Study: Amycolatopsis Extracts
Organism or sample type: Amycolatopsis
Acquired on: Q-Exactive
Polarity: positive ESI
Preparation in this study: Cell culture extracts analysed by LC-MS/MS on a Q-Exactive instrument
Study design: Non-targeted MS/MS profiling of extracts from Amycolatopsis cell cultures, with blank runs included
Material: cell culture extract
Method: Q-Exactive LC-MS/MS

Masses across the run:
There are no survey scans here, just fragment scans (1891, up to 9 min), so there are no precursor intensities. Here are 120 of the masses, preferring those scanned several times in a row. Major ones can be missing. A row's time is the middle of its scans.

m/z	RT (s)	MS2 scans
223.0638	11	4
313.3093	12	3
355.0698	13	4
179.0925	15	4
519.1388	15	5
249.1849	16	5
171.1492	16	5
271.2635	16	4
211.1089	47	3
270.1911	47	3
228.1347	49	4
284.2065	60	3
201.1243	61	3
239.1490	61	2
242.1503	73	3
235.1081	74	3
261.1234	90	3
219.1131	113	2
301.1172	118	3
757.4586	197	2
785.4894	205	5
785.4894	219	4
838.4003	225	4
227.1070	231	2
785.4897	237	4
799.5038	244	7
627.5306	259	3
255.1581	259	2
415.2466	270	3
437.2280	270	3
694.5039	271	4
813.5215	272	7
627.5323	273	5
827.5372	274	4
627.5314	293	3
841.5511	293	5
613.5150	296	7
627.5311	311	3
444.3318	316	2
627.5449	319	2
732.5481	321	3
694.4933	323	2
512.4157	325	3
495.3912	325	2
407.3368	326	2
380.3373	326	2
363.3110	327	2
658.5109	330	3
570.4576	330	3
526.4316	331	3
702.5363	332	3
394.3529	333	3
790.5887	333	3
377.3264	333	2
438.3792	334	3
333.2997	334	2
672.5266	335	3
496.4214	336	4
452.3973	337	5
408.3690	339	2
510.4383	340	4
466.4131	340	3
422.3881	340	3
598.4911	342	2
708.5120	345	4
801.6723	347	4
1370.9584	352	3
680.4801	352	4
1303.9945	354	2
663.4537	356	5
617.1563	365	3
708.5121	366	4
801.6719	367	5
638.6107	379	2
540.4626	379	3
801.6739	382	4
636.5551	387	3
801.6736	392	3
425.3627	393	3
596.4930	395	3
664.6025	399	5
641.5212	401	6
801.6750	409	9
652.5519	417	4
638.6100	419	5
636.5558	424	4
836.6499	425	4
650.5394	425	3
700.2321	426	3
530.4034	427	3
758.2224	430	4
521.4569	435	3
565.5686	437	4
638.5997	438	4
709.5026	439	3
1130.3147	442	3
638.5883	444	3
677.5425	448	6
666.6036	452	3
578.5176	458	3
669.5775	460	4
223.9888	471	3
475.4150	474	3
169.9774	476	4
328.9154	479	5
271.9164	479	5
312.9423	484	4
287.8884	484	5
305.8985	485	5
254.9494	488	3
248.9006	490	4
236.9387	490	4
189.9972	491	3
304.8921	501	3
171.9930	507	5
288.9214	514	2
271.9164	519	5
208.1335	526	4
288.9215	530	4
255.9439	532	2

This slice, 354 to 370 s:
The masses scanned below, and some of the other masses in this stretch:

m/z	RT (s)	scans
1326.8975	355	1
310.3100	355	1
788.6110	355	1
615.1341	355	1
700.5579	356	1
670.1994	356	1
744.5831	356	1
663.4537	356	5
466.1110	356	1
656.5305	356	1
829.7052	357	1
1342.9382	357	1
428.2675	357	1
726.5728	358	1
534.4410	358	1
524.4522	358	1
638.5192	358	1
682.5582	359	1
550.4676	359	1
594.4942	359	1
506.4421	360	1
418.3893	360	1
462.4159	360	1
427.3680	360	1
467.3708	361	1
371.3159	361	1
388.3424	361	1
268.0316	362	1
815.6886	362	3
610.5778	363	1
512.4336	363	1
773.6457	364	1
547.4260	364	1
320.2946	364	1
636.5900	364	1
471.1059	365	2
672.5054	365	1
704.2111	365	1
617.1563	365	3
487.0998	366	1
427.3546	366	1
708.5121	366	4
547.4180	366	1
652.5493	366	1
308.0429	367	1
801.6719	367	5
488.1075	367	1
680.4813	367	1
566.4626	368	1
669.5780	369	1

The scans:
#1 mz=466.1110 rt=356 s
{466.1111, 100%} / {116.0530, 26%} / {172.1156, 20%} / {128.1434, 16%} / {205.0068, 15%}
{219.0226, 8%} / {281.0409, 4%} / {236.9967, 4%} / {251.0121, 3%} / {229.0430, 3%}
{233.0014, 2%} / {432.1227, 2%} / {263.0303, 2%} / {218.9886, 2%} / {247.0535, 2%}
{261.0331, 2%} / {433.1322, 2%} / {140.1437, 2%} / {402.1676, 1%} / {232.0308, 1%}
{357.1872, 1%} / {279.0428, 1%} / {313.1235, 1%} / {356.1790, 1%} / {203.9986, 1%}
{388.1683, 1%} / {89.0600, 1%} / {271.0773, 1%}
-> By mass alone: 140.1437 C9H18N+, 128.1434 C8H18N+. Candidate ion formulas, none certain: C20H24N3O6S2+, score 0.33.

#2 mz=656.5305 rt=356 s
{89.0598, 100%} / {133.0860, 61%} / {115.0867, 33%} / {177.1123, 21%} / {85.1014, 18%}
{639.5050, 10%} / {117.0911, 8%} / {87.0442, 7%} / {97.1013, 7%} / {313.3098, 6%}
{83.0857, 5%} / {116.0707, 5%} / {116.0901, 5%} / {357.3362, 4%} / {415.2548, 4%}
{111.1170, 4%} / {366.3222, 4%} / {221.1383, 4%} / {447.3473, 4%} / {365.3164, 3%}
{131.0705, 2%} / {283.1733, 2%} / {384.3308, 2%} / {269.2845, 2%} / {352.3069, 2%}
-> Tentatively CCCCCCCCCCCCCCCCOCCOCCOCCOCCOCCOCCOCCOCCOCCO or a related isomer (C34H70O10, [M+NH4]+). Estimated probability 0.65. Likely class: Organooxygen compounds.
Peak assignments:
639.5050: C34H71O10+
415.2548: C18H39O10+
357.3362: C22H45O3+
313.3098: C20H41O2+
97.1013: C7H13+
87.0442: C4H7O2+
85.1014: C6H13+
83.0857: C6H11+

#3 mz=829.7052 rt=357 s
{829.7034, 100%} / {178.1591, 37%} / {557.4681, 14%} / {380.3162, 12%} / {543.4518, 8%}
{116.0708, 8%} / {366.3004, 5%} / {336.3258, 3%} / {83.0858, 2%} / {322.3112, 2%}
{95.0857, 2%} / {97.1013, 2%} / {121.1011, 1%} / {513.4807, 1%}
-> By mass alone: 116.0708 C5H10NO2+, 83.0858 C6H11+.

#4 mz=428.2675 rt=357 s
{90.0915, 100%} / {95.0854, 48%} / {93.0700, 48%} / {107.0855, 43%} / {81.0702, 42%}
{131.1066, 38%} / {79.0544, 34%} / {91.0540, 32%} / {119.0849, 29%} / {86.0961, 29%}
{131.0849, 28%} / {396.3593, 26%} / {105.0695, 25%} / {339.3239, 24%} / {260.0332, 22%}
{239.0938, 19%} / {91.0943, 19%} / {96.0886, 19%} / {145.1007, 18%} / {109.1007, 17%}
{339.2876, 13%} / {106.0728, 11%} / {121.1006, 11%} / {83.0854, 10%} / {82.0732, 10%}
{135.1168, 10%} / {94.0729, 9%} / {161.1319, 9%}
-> By mass alone: 161.1319 C12H17+, 145.1007 C11H13+, 135.1168 C10H15+, 131.0849 C10H11+, 121.1006 C9H13+, 119.0849 C9H11+, 109.1007 C8H13+, 107.0855 C8H11+, 105.0695 C8H9+, 95.0854 C7H11+, 93.0700 C7H9+, 91.0540 C7H7+, 90.0915 C4H12NO+, 86.0961 C5H12N+, 83.0854 C6H11+, 81.0702 C6H9+, 79.0544 C6H7+.

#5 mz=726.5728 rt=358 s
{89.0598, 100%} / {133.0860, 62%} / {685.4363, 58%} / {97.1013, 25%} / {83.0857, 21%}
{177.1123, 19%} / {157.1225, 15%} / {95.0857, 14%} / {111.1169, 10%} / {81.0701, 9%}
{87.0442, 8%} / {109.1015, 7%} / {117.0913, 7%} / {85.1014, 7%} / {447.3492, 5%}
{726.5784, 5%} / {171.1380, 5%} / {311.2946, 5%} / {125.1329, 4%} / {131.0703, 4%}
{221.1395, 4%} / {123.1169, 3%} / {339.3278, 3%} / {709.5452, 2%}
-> Tentatively CCCCCCCCC=CCCCCCCCCOCCOCCOCCOCCOCCOCCOCCOCCOCCOCCO or a related isomer (C38H76O11, [M+NH4]+). Estimated probability 0.58.
Peak assignments:
726.5784: C38H80NO11+ (precursor)
311.2946: C20H39O2+
171.1380: C10H19O2+
157.1225: C9H17O2+
131.0703: C6H11O3+
125.1329: C9H17+
117.0913: C6H13O2+
111.1169: C8H15+
109.1015: C8H13+
97.1013: C7H13+
95.0857: C7H11+
87.0442: C4H7O2+
85.1014: C6H13+
83.0857: C6H11+
81.0701: C6H9+

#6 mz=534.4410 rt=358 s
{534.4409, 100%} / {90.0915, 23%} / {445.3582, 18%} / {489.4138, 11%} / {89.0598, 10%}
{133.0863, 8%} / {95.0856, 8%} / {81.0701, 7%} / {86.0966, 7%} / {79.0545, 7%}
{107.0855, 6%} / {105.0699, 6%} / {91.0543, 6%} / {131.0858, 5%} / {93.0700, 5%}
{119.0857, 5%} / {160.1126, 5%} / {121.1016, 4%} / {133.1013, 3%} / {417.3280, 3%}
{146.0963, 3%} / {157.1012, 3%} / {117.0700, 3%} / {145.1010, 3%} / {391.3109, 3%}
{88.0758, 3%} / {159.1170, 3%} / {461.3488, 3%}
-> By mass alone: 160.1126 C11H14N+, 159.1170 C12H15+, 157.1012 C12H13+, 146.0963 C10H12N+, 145.1010 C11H13+, 133.1013 C10H13+, 133.0863 C6H13O3+, 131.0858 C10H11+, 121.1016 C9H13+, 119.0857 C9H11+, 117.0700 C9H9+, 107.0855 C8H11+, 105.0699 C8H9+, 95.0856 C7H11+, 93.0700 C7H9+, 91.0543 C7H7+, 90.0915 C4H12NO+, 89.0598 C4H9O2+, 88.0758 C4H10NO+, 86.0966 C5H12N+, 81.0701 C6H9+, 79.0545 C6H7+.

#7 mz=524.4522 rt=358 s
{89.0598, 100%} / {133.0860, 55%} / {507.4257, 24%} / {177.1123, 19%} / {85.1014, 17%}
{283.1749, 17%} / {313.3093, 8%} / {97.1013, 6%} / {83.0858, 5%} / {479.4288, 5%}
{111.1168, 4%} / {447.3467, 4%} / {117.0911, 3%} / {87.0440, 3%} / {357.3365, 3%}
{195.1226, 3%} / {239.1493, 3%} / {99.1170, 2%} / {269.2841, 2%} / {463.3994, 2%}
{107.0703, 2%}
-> Tentatively CCCCCCCCCCCCCCCCOCCOCCOCCOCCOCCOCCO or a related isomer (C28H58O7, [M+NH4]+). Estimated probability 0.57.
Peak assignments:
507.4257: C28H59O7+
283.1749: C12H27O7+
111.1168: C8H15+
97.1013: C7H13+
85.1014: C6H13+
83.0858: C6H11+

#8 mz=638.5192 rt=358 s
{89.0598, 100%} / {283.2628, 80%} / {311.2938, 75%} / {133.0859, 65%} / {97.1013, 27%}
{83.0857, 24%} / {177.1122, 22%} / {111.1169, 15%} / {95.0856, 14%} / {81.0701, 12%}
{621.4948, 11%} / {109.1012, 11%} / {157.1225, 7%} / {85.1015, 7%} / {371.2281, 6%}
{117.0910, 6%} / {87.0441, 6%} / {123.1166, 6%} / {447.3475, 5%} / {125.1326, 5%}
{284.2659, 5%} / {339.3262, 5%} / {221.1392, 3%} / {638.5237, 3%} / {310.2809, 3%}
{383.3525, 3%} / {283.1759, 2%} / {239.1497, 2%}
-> Ion C34H72NO9+, likely [M+NH4]+ of C34H68O9; structure open. Estimated probability 0.93.
Candidates for C34H68O9 [M+NH4]+, with the chance of each:
CCCCCCCCC=CCCCCCCCCOCCOCCOCCOCCOCCOCCOCCOCCO: 53%
CCCCCCCCC=CCCCCCCCCC(O)COCCOCCOCCOCCOCCOCCOCCO: 6%
something else: 41%
Peak assignments:
638.5237: C34H72NO9+ (precursor)
621.4948: C34H69O9+
371.2281: C16H35O9+
339.3262: C22H43O2+
311.2938: C20H39O2+
283.2628: C18H35O2+
157.1225: C9H17O2+
125.1326: C9H17+
123.1166: C9H15+
117.0910: C6H13O2+
111.1169: C8H15+
109.1012: C8H13+
97.1013: C7H13+
95.0856: C7H11+
87.0441: C4H7O2+
85.1015: C6H13+
83.0857: C6H11+
81.0701: C6H9+

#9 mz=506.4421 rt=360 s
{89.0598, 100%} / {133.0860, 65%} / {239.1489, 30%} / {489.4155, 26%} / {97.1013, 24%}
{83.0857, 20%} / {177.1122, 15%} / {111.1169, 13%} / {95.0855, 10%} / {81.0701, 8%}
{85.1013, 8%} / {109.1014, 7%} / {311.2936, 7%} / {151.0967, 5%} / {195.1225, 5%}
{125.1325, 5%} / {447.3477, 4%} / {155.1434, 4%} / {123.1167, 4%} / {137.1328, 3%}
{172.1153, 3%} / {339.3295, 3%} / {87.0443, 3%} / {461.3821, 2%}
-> Ion C28H60NO6+, likely [M+NH4]+ of C28H56O6; structure open. Estimated probability 0.98.
Candidates for C28H56O6 [M+NH4]+, with the chance of each:
CCCCCCCCC=CCCCCCCCCOCCOCCOCCOCCOCCO: 49%
something else: 51%
Peak assignments:
489.4155: C28H57O6+
239.1489: C10H23O6+
195.1225: C8H19O5+
155.1434: C10H19O+
151.0967: C6H15O4+
125.1325: C9H17+
111.1169: C8H15+
109.1014: C8H13+
97.1013: C7H13+
95.0855: C7H11+
85.1013: C6H13+
83.0857: C6H11+
81.0701: C6H9+

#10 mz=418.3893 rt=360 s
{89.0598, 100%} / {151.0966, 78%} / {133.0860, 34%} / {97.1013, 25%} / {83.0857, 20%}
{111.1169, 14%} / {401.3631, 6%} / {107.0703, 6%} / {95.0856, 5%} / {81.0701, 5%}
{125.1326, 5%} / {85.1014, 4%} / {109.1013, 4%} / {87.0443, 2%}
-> Ion C24H52NO4+, likely [M+NH4]+ of C24H48O4; structure open. Estimated probability 0.98.
Candidates for C24H48O4 [M+NH4]+, with the chance of each:
2-[2-[2-[(Z)-octadec-9-enoxy]ethoxy]ethoxy]ethanol, CCCCCCCCC=CCCCCCCCCOCCOCCOCCO: 44%
something else: 56%
Peak assignments:
401.3631: C24H49O4+
151.0966: C6H15O4+
125.1326: C9H17+
111.1169: C8H15+
107.0703: C4H11O3+
97.1013: C7H13+
95.0856: C7H11+
85.1014: C6H13+
83.0857: C6H11+
81.0701: C6H9+

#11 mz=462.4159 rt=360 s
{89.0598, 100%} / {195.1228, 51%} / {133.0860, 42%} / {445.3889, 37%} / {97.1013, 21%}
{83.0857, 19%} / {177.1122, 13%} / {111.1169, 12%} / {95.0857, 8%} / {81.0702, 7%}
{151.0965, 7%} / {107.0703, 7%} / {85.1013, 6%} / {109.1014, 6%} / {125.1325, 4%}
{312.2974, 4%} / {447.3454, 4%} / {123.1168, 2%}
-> Tentatively 2-[2-[2-(2-octadec-9-enoxyethoxy)ethoxy]ethoxy]ethanol, CCCCCCCCC=CCCCCCCCCOCCOCCOCCOCCO or a related isomer (C26H52O5, [M+NH4]+). Estimated probability 0.63.
Peak assignments:
445.3889: C26H53O5+
195.1228: C8H19O5+
151.0965: C6H15O4+
125.1325: C9H17+
111.1169: C8H15+
109.1014: C8H13+
107.0703: C4H11O3+
97.1013: C7H13+
95.0857: C7H11+
85.1013: C6H13+
83.0857: C6H11+
81.0702: C6H9+

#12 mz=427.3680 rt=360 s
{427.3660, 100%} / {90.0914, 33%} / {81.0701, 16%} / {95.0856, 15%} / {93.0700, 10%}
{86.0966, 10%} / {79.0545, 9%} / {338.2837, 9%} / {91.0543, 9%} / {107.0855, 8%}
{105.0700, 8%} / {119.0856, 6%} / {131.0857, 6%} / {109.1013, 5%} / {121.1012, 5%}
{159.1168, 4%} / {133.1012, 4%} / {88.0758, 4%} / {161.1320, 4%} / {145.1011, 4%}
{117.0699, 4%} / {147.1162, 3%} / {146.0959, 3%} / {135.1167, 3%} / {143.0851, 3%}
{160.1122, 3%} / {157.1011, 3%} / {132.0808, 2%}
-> Candidate ion formulas, none certain: C28H47N2O+, score 0.66. If right, neutral C28H46N2O, [M+H]+. If C28H47N2O+: fragment formulas: 338.2837 C24H36N+, 161.1320 C12H17+, 160.1122 C11H14N+, 159.1168 C12H15+, 157.1011 C12H13+, 147.1162 C11H15+, 146.0959 C10H12N+, 145.1011 C11H13+, 143.0851 C11H11+, 135.1167 C10H15+, 133.1012 C10H13+, 132.0808 C9H10N+, 131.0857 C10H11+, 121.1012 C9H13+, 119.0856 C9H11+, 117.0699 C9H9+, 109.1013 C8H13+, 107.0855 C8H11+, 105.0700 C8H9+, 95.0856 C7H11+, 93.0700 C7H9+, 91.0543 C7H7+, 90.0914 C4H12NO+, 88.0758 C4H10NO+, 86.0966 C5H12N+, 81.0701 C6H9+, 79.0545 C6H7+. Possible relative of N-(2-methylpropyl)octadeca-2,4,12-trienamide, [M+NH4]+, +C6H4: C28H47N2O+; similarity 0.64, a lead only.

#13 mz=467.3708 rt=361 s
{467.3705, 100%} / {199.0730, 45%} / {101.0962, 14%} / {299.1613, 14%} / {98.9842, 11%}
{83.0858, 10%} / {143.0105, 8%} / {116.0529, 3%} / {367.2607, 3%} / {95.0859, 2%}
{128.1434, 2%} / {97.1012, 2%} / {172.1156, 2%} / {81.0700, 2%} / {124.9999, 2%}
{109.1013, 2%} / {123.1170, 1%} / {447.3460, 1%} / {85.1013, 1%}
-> Comes out with scan 11, and together they fit one molecule, C26H52O5, as [M+NH4]+ there and [M+Na]+ here. The ion is then C26H52NaO5+.

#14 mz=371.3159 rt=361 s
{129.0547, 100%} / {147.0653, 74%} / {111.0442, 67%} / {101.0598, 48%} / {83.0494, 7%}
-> Level 2: Di(2-ethylhexyl) adipate | C22H42O4 | [M+H]+ | C(CCC(=O)OCC(CC)CCCC)CC(=O)OCC(CC)CCCC.
Peak assignments:
147.0653: C6H11O4+
129.0547: C6H9O3+
111.0442: C6H7O2+
101.0598: C5H9O2+
83.0494: C5H7O+

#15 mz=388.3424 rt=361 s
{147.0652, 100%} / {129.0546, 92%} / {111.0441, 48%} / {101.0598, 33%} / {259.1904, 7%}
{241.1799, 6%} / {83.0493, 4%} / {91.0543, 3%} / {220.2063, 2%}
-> Comes out with scan 14, and the two masses fit one molecule, C22H42O4, as [M+H]+ there and [M+NH4]+ here. So this ion is probably C22H46NO4+.
Peak assignments:
259.1904: C14H27O4+
147.0652: C6H11O4+
129.0546: C6H9O3+
111.0441: C6H7O2+
101.0598: C5H9O2+

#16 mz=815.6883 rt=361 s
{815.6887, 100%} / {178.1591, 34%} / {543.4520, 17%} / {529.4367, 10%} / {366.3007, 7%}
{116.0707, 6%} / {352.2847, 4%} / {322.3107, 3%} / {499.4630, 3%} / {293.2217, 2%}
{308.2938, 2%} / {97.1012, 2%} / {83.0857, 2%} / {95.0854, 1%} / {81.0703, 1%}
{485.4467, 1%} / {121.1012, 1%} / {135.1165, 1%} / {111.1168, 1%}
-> By mass alone: 116.0707 C5H10NO2+, 97.1012 C7H13+.

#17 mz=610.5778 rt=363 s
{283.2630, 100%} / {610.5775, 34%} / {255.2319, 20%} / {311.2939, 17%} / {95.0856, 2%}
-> Composition C38H76NO4+; not identified further. Estimated probability 1.00.
Peak assignments:
610.5775: C38H76NO4+ (precursor)
311.2939: C20H39O2+
283.2630: C18H35O2+
255.2319: C16H31O2+

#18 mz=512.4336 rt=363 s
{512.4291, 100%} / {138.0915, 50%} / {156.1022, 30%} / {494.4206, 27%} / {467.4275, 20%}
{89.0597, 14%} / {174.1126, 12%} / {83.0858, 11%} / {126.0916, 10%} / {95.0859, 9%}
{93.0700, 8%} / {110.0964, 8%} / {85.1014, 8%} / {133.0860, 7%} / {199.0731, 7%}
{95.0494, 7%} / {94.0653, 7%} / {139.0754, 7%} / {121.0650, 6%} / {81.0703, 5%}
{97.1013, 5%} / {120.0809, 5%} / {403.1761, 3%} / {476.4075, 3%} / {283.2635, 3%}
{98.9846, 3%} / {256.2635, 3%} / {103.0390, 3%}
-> Ion formula probably C30H58NO5+. This scan alone may not settle the call. Estimated probability 0.84.
Peak assignments:
512.4291: C30H58NO5+ (precursor)
494.4206: C30H56NO4+
283.2635: C18H35O2+
256.2635: C16H34NO+
174.1126: C8H16NO3+
156.1022: C8H14NO2+
139.0754: C8H11O2+
121.0650: C8H9O+
103.0390: C4H7O3+
97.1013: C7H13+
95.0859: C7H11+
95.0494: C6H7O+
93.0700: C7H9+
85.1014: C6H13+
83.0858: C6H11+
81.0703: C6H9+

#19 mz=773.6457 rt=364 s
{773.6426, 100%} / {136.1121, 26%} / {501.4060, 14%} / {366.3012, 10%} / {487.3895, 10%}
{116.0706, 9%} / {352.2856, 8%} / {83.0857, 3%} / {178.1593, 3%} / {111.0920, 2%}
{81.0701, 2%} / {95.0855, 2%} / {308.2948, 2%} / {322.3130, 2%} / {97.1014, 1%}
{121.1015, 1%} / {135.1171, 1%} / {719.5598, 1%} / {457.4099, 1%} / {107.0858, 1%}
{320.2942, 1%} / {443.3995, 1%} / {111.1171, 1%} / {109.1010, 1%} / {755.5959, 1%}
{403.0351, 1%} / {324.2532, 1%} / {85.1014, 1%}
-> By mass alone: 136.1121 C9H14N+, 116.0706 C5H10NO2+, 111.0920 C6H11N2+, 95.0855 C7H11+, 83.0857 C6H11+, 81.0701 C6H9+.

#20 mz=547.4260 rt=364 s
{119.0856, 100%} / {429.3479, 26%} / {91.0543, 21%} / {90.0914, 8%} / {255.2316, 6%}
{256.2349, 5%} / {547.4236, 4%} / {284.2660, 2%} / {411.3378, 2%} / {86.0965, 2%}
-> Ion formula probably C36H55N2O2+. Estimated probability 0.70.
Peak assignments:
547.4236: C36H55N2O2+ (precursor)
429.3479: C27H45N2O2+
255.2316: C16H31O2+
119.0856: C9H11+
91.0543: C7H7+
90.0914: C4H12NO+

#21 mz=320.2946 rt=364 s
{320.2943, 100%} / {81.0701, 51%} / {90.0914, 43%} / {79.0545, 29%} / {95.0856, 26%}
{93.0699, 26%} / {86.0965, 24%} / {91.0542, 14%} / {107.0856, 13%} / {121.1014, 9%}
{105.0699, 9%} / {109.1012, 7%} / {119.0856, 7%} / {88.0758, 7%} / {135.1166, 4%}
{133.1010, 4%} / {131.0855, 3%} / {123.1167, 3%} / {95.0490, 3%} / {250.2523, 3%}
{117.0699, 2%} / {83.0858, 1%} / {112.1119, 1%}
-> Composition C21H38NO+; not identified further. Estimated probability 0.92.
Peak assignments:
320.2943: C21H38NO+ (precursor)
250.2523: C17H32N+
135.1166: C10H15+
133.1010: C10H13+
131.0855: C10H11+
123.1167: C9H15+
121.1014: C9H13+
119.0856: C9H11+
117.0699: C9H9+
109.1012: C8H13+
107.0856: C8H11+
105.0699: C8H9+
95.0856: C7H11+
95.0490: C6H7O+
93.0699: C7H9+
91.0542: C7H7+
90.0914: C4H12NO+
88.0758: C4H10NO+
86.0965: C5H12N+
81.0701: C6H9+
79.0545: C6H7+

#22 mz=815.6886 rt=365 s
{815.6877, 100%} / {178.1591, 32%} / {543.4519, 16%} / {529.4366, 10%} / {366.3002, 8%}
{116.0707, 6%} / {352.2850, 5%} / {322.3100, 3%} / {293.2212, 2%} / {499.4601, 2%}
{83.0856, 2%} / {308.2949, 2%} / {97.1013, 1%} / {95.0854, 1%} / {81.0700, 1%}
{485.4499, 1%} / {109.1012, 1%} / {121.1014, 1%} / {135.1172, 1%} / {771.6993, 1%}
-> By mass alone: 116.0707 C5H10NO2+, 83.0856 C6H11+.

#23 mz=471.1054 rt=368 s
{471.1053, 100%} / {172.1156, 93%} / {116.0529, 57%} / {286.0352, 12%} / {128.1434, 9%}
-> Likely aluminium adduct ion: AlC17H25O12Na+. Estimated probability 0.61.

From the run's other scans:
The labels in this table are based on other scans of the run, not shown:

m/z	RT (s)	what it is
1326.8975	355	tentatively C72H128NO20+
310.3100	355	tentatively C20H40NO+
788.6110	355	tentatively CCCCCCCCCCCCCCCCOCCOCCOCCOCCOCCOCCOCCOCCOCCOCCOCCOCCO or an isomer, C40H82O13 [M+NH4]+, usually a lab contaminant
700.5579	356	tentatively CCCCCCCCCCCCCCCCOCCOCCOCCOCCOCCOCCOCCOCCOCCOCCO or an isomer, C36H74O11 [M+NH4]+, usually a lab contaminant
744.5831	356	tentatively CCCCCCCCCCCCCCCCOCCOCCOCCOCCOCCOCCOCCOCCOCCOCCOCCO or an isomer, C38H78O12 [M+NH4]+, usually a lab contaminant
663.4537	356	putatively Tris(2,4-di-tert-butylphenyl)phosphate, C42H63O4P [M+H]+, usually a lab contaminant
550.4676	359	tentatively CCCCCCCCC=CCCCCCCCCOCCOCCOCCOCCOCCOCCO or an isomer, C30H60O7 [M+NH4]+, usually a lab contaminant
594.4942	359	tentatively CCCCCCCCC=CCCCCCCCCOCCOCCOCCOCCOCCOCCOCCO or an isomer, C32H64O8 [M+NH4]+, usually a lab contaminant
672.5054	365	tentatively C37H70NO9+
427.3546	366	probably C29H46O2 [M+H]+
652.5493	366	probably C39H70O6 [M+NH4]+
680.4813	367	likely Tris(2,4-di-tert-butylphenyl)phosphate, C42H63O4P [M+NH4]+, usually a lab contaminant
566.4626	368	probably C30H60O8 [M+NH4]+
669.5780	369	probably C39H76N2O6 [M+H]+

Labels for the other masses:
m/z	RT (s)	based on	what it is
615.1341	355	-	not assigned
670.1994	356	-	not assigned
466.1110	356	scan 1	not assigned
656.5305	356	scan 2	tentatively CCCCCCCCCCCCCCCCOCCOCCOCCOCCOCCOCCOCCOCCOCCO or an isomer, C34H70O10 [M+NH4]+, usually a lab contaminant
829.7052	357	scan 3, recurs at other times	not assigned (perhaps background, or a peak's tail)
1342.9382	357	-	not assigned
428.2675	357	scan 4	not assigned
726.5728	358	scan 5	tentatively CCCCCCCCC=CCCCCCCCCOCCOCCOCCOCCOCCOCCOCCOCCOCCOCCO or an isomer, C38H76O11 [M+NH4]+, usually a lab contaminant
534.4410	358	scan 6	not assigned
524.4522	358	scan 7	tentatively CCCCCCCCCCCCCCCCOCCOCCOCCOCCOCCOCCO or an isomer, C28H58O7 [M+NH4]+, usually a lab contaminant
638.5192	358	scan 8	probably C34H68O9 [M+NH4]+, in a PEG-type series, so probably a contaminant
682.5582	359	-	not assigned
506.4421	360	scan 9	probably C28H56O6 [M+NH4]+, in a PEG-type series, so probably a contaminant
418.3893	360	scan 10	probably C24H48O4 [M+NH4]+, in a PEG-type series, so probably a contaminant
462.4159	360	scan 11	tentatively 2-[2-[2-(2-octadec-9-enoxyethoxy)ethoxy]ethoxy]ethanol or an isomer, C26H52O5 [M+NH4]+, usually a lab contaminant
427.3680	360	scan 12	not assigned
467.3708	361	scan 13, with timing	probably [M+Na]+ of the molecule that gives 462.4159 (C26H52O5), usually a lab contaminant
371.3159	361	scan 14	putatively Di(2-ethylhexyl) adipate, C22H42O4 [M+H]+, usually a lab contaminant
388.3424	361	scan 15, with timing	probably [M+NH4]+ of the molecule that gives 371.3159 (putatively Di(2-ethylhexyl) adipate), usually a lab contaminant
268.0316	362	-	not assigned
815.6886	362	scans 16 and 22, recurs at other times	not assigned (perhaps background, or a peak's tail)
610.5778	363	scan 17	C38H76NO4+
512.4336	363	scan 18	tentatively C30H58NO5+
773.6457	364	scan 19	not assigned
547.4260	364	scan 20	tentatively C36H55N2O2+
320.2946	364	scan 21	C21H38NO+
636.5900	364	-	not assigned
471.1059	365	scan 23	probably an aluminium adduct ion
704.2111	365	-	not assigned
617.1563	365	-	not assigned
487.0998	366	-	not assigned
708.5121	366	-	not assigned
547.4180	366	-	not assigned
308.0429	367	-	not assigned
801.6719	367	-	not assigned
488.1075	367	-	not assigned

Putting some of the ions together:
- At 360 s, 2 masses probably come from one molecule, tentatively 2-[2-[2-(2-octadec-9-enoxyethoxy)ethoxy]ethoxy]ethanol or an isomer (C26H52O5), usually a lab contaminant: 462.4159 [M+NH4]+ and 467.3708 [M+Na]+.
- At 361 s, 2 masses probably come from one molecule, putatively Di(2-ethylhexyl) adipate (C22H42O4), usually a lab contaminant: 371.3159 [M+H]+ and 388.3424 [M+NH4]+.